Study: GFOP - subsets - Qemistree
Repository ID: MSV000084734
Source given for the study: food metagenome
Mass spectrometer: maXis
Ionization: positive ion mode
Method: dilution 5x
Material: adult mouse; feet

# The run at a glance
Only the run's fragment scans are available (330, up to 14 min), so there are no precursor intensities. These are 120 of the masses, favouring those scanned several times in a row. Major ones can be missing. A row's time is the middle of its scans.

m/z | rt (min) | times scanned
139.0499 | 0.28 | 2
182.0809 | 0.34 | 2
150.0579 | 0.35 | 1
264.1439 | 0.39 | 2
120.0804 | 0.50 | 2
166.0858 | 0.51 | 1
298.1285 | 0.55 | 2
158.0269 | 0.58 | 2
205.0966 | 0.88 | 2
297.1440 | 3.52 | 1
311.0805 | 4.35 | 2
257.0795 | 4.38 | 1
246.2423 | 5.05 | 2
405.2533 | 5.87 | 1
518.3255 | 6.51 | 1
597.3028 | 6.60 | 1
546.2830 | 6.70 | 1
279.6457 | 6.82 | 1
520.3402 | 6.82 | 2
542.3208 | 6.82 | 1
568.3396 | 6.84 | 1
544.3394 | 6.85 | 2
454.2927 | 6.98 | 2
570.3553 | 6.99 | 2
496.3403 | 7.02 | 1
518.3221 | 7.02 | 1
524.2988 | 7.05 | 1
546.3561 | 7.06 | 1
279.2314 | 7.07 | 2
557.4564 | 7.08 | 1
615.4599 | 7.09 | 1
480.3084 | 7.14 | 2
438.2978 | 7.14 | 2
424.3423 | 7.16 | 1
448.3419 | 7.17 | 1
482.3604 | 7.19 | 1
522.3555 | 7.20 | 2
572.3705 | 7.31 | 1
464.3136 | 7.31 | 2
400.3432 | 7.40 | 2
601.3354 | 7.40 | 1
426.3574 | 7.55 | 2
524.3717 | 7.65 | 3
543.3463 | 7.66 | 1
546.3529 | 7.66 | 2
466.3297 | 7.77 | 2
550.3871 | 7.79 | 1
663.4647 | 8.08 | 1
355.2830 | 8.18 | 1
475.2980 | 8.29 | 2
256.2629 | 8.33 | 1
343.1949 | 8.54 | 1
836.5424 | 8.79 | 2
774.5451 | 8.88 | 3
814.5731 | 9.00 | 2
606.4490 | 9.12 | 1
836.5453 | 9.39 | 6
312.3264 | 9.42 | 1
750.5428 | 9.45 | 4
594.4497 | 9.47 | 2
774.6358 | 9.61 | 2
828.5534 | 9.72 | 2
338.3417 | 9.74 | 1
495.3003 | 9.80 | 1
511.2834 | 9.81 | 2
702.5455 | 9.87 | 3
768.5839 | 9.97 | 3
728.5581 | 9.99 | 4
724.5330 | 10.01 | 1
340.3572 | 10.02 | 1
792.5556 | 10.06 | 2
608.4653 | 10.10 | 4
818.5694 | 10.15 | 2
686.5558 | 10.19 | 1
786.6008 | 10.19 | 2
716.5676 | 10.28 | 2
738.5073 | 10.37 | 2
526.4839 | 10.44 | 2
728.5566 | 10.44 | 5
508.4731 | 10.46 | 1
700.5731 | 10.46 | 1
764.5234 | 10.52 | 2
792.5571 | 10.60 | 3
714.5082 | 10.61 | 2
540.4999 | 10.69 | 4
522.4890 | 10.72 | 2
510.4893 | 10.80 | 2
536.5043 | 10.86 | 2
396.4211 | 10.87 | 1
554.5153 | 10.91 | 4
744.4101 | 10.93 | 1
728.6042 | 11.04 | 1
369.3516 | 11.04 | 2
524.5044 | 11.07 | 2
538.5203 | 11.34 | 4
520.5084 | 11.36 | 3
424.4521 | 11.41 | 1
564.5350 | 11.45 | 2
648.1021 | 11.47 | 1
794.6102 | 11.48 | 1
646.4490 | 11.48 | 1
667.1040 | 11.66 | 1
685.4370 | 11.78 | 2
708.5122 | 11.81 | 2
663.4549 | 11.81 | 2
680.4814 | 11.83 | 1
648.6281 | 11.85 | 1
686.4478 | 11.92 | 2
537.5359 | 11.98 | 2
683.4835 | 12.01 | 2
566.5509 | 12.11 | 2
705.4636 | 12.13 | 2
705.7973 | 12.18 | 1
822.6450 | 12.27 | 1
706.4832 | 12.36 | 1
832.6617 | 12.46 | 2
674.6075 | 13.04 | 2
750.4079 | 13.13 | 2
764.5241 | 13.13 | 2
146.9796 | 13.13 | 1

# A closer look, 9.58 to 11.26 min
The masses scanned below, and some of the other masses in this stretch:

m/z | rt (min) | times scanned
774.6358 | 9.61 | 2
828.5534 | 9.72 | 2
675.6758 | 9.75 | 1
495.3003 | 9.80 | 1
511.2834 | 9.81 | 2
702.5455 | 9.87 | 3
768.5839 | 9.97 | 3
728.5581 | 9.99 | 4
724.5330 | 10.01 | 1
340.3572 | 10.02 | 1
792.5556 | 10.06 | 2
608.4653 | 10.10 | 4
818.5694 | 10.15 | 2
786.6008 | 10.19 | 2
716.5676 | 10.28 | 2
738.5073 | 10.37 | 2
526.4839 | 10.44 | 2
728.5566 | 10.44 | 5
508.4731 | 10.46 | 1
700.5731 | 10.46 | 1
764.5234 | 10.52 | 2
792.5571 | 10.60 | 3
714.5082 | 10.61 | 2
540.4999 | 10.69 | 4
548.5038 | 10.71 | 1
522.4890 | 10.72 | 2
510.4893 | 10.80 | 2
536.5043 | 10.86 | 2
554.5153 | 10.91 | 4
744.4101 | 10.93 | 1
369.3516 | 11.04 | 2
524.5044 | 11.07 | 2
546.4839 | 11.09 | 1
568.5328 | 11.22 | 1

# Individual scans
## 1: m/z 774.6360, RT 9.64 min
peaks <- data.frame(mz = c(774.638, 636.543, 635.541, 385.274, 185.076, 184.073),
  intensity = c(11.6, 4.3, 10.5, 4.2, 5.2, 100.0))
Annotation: Level 3: PC O-36:1 | C44H88NO7P | [M+H]+.
Peak assignments: 385.274 C25H37O3+ | 774.638 C44H89NO7P+ (precursor)

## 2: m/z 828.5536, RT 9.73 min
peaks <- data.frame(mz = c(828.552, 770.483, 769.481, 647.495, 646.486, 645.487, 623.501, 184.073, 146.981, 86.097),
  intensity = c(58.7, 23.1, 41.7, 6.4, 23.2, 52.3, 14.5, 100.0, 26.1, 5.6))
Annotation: Tentative composition C46H80NNaO8P+. Estimated probability 0.89. Likely class: Glycerophospholipids.
Peak assignments: 86.097 C5H12N+ | 146.981 C2H5NaO4P+ | 770.483 C43H72NaO8P+• | 828.552 C46H80NNaO8P+ (precursor)

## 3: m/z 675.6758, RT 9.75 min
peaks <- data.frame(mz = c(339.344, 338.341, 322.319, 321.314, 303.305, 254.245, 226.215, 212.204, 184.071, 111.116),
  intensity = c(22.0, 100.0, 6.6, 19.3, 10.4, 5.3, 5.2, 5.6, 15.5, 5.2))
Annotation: Tentative composition C44H87N2O2+. Estimated probability 0.85.
Peak assignments: 111.116 C8H15+ | 226.215 C14H28NO+ | 303.305 C22H39+ | 321.314 C22H41O+ | 338.341 C22H44NO+

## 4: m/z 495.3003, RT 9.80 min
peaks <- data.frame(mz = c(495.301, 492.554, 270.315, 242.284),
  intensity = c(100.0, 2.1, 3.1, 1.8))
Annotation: Tentative composition C33H39N2O2+. A better scan would help confirm this.

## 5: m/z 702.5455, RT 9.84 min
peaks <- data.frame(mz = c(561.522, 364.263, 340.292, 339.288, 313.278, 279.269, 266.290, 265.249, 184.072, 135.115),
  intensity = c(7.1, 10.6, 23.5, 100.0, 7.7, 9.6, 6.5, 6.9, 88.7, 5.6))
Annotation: Composition C39H77NO7P+; not identified further. Estimated probability 1.00. Likely class: Glycerophospholipids.
Peak assignments: 339.288 C21H39O3+ | 364.263 C25H34NO+ | 561.522 C37H69O3+ (loss of C2H8NO4P)

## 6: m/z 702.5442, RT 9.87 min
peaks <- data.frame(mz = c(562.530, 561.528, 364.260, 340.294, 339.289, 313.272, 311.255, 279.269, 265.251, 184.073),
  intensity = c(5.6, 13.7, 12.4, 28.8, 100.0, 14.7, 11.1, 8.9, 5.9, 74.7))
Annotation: Composition C39H77NO7P+; not identified further. Estimated probability 1.00.
Peak assignments: 265.251 C18H33O+ | 279.269 C19H35O+ | 313.272 C19H37O3+ | 339.289 C21H39O3+ | 364.260 C18H39NO4P+

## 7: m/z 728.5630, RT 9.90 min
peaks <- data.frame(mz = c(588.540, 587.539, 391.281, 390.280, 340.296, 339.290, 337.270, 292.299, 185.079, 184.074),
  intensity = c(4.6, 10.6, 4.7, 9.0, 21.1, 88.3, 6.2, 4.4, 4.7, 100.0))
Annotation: Precursor ion composition C41H79NO7P+; no structure assigned.
Peak assignments: 292.299 C20H38N+ | 339.290 C24H37N+• | 390.280 C27H36NO+ | 587.539 C39H71O3+ (loss of C2H8NO4P)

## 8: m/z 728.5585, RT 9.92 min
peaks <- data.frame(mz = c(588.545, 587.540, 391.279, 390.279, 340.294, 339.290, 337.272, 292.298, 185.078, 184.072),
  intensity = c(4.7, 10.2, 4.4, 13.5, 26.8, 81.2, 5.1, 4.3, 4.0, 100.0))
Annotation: Composition C41H79NO7P+; not identified further. Estimated probability 0.98.
Peak assignments: 292.298 C20H38N+ | 337.272 C21H37O3+ | 339.290 C21H39O3+ | 390.279 C27H36NO+ | 587.540 C39H71O3+ (loss of C2H8NO4P)

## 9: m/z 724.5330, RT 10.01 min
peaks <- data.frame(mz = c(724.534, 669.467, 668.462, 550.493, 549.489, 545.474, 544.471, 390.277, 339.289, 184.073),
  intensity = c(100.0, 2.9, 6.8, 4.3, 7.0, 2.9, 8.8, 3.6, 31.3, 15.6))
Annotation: Neutral losses: C6H12O6 to 544.471.

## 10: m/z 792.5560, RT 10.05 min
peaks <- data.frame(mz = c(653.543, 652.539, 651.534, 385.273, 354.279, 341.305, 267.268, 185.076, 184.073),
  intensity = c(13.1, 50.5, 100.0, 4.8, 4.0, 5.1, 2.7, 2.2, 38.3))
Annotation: Composition C45H79NO8P+; not identified further. Estimated probability 1.00. Likely class: Glycerophospholipids.
Peak assignments: 341.305 C21H41O3+ | 385.273 C25H37O3+ | 651.534 C43H71O4+ (loss of C2H8NO4P)

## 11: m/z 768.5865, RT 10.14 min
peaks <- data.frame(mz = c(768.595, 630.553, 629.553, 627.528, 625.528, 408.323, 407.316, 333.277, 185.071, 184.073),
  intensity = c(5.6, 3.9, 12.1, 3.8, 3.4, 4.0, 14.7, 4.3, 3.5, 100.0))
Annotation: Lipid: PC O-36:4 (C44H82NO7P, [M+H]+). Only the total of carbons and double bonds is known.
Peak assignments: 333.277 C22H37O2+ | 407.316 C25H43O4+ | 768.595 C44H83NO7P+ (precursor)

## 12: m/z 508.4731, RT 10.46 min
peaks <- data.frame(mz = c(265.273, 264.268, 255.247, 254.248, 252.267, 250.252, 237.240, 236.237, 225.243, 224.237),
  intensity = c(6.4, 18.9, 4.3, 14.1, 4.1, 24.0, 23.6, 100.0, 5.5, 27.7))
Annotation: A weak lead: Cer 32:2;O2, C32H61NO3, [M+H]+. Estimated probability 0.60.
Peak assignments: 224.237 C15H30N+ | 236.237 C16H30N+ | 250.252 C17H32N+ | 252.267 C17H34N+ | 254.248 C16H32NO+ | 264.268 C18H34N+

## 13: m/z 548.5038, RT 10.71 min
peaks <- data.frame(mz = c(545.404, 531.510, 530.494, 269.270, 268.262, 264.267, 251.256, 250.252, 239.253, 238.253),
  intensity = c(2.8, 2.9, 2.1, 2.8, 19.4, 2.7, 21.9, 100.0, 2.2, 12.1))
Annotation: A weak lead: Cer 35:3;O2, C35H65NO3, [M+H]+. Estimated probability 0.54.
Peak assignments: 238.253 C16H32N+ | 250.252 C17H32N+ | 268.262 C17H34NO+

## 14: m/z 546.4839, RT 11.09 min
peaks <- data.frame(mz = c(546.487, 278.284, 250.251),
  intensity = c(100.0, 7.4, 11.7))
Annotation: Likely the lipid Cer 33:1;O2 (C33H65NO3, [M+Na]+). Another ion of the same compound would help confirm this. Estimated probability 0.90.
Peak assignments: 250.251 C15H33NNa+ | 278.284 C19H36N+ | 546.487 C33H65NNaO3+ (precursor)

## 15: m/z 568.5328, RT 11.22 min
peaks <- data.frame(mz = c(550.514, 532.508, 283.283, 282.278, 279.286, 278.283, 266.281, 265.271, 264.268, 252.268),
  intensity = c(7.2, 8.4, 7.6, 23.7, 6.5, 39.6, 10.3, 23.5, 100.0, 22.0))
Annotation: C35H70NO4+; most likely C35H69NO4 as [M+H]+. No structure assigned. Estimated probability 0.92.
Peak assignments: 252.268 C17H34N+ | 264.268 C18H34N+ | 278.283 C19H36N+ | 282.278 C18H36NO+ | 532.508 C35H66NO2+ (loss of 2 H2O)

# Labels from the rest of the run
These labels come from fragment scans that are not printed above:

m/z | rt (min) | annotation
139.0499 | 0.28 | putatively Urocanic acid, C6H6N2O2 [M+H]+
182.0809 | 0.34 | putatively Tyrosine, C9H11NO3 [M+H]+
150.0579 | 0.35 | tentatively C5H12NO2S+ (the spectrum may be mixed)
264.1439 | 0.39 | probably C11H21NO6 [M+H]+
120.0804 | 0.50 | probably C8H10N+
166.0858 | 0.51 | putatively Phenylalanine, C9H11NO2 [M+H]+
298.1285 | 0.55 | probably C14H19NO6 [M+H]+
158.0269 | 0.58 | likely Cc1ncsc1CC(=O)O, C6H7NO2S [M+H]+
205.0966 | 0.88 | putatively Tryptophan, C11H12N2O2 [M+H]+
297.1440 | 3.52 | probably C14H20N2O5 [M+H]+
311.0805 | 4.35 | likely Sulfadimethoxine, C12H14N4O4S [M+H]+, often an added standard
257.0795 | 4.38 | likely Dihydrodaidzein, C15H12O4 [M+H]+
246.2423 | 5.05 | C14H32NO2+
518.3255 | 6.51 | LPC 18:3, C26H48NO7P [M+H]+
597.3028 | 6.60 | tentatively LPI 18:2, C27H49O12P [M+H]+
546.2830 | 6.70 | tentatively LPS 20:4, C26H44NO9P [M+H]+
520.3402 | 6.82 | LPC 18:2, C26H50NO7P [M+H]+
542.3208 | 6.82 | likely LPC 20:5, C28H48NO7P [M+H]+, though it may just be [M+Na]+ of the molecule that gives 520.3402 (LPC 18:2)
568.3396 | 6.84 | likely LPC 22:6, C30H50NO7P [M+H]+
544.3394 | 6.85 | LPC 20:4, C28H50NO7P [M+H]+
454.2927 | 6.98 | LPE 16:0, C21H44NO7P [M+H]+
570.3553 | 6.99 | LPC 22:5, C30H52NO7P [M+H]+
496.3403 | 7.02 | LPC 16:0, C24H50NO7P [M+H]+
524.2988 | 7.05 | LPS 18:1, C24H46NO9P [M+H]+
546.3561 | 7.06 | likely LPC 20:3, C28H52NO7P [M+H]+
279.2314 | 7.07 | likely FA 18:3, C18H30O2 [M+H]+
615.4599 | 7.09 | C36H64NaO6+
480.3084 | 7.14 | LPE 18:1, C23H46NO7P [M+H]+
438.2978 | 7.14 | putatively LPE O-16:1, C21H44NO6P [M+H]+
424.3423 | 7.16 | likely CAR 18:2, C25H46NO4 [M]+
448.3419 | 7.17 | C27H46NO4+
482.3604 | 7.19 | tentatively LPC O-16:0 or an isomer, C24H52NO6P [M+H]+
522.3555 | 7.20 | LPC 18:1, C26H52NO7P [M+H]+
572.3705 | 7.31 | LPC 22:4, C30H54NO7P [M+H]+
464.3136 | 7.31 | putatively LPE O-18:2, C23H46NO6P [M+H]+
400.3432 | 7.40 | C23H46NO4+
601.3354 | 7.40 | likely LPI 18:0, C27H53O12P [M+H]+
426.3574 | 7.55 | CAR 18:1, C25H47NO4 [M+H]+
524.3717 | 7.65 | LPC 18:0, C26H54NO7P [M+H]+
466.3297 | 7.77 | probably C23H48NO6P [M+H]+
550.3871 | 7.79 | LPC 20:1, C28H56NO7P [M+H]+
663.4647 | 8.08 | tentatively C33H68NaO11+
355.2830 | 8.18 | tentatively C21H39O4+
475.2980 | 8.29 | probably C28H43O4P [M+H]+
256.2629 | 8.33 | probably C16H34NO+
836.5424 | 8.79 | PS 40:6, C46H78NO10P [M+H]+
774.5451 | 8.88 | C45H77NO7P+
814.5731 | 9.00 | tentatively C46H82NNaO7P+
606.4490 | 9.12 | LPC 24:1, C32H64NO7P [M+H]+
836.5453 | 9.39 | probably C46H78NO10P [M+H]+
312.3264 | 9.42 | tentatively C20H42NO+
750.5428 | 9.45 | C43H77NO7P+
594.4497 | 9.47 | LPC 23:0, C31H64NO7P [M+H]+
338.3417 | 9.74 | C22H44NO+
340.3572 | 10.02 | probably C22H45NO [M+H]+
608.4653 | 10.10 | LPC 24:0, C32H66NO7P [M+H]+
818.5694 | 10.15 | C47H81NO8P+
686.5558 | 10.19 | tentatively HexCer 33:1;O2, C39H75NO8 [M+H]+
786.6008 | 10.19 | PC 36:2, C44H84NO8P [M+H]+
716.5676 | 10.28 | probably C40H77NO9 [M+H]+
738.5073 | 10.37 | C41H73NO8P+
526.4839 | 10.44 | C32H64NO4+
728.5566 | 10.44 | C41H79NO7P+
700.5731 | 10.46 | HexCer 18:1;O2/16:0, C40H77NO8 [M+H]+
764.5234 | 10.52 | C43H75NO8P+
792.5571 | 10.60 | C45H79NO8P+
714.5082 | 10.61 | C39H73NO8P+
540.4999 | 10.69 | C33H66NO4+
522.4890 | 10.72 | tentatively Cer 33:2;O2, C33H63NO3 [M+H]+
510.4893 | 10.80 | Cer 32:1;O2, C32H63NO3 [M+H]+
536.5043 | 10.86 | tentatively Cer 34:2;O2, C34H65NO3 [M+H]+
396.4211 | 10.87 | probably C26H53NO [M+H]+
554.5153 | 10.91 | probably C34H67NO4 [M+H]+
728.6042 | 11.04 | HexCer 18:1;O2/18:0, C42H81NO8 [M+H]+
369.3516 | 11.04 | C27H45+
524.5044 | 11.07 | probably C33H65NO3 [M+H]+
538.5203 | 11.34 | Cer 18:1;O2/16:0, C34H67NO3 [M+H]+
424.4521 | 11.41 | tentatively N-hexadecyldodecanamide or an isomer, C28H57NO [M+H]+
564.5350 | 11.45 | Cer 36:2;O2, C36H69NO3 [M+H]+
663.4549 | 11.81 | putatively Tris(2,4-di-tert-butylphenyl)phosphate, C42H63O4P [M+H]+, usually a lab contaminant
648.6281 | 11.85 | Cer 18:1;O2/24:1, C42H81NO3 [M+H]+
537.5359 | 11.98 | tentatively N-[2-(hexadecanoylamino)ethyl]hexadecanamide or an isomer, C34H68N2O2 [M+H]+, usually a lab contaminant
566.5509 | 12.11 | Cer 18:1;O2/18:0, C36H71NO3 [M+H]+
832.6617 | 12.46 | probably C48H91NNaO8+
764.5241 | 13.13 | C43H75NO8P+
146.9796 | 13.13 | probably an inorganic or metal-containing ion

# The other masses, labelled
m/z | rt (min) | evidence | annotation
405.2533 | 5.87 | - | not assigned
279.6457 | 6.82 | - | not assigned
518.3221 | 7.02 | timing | probably [M+Na]+ of the molecule that gives 496.3403 (LPC 16:0)
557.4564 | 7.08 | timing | probably [2M+H]+ of the molecule that gives 279.2314 (likely FA 18:3)
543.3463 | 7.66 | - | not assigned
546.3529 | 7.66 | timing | probably [M+Na]+ of the molecule that gives 524.3717 (LPC 18:0)
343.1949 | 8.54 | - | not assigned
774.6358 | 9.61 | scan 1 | PC O-36:1, C44H88NO7P [M+H]+
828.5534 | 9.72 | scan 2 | tentatively C46H80NNaO8P+
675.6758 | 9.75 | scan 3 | tentatively C44H87N2O2+
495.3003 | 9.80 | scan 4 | tentatively C33H39N2O2+
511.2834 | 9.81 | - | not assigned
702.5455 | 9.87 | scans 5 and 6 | C39H77NO7P+
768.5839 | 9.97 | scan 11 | PC O-36:4, C44H82NO7P [M+H]+
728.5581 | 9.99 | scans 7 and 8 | C41H79NO7P+
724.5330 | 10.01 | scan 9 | not assigned
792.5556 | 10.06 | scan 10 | C45H79NO8P+
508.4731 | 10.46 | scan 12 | tentatively Cer 32:2;O2, C32H61NO3 [M+H]+
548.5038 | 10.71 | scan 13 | tentatively Cer 35:3;O2, C35H65NO3 [M+H]+
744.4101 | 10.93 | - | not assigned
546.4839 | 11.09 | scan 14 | likely Cer 33:1;O2, C33H65NO3 [M+Na]+
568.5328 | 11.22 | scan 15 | probably C35H69NO4 [M+H]+
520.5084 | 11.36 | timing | probably [M+H-H2O]+ of the molecule that gives 538.5203 (Cer 18:1;O2/16:0)
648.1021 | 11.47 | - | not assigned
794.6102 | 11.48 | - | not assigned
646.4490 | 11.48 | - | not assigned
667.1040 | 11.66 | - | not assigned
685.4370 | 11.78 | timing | probably [M+Na]+ of the molecule that gives 663.4549 (putatively Tris(2,4-di-tert-butylphenyl)phosphate), usually a lab contaminant
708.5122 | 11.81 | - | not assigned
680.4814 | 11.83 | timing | probably [M+NH4]+ of the molecule that gives 663.4549 (putatively Tris(2,4-di-tert-butylphenyl)phosphate), usually a lab contaminant
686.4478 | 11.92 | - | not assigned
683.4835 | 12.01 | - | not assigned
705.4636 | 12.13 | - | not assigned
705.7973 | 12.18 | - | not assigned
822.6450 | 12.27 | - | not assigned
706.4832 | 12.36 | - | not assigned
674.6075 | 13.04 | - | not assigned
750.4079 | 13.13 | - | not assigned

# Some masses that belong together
- At 7.02 min, 2 masses probably come from one molecule, LPC 16:0 (C24H50NO7P): 496.3403 [M+H]+ and 518.3221 [M+Na]+.
- At 7.07 min, 2 masses probably come from one molecule, likely FA 18:3 (C18H30O2): 279.2314 [M+H]+ and 557.4564 [2M+H]+.
- At 7.65 min, 2 masses probably come from one molecule, LPC 18:0 (C26H54NO7P): 524.3717 [M+H]+ and 546.3529 [M+Na]+.
- At 11.34 min, 2 masses probably come from one molecule, Cer 18:1;O2/16:0 (C34H67NO3): 538.5203 [M+H]+ and 520.5084 [M+H-H2O]+.
- At 11.81 min, 3 masses probably come from one molecule, putatively Tris(2,4-di-tert-butylphenyl)phosphate (C42H63O4P), usually a lab contaminant: 663.4549 [M+H]+, 685.4370 [M+Na]+ and 680.4814 [M+NH4]+.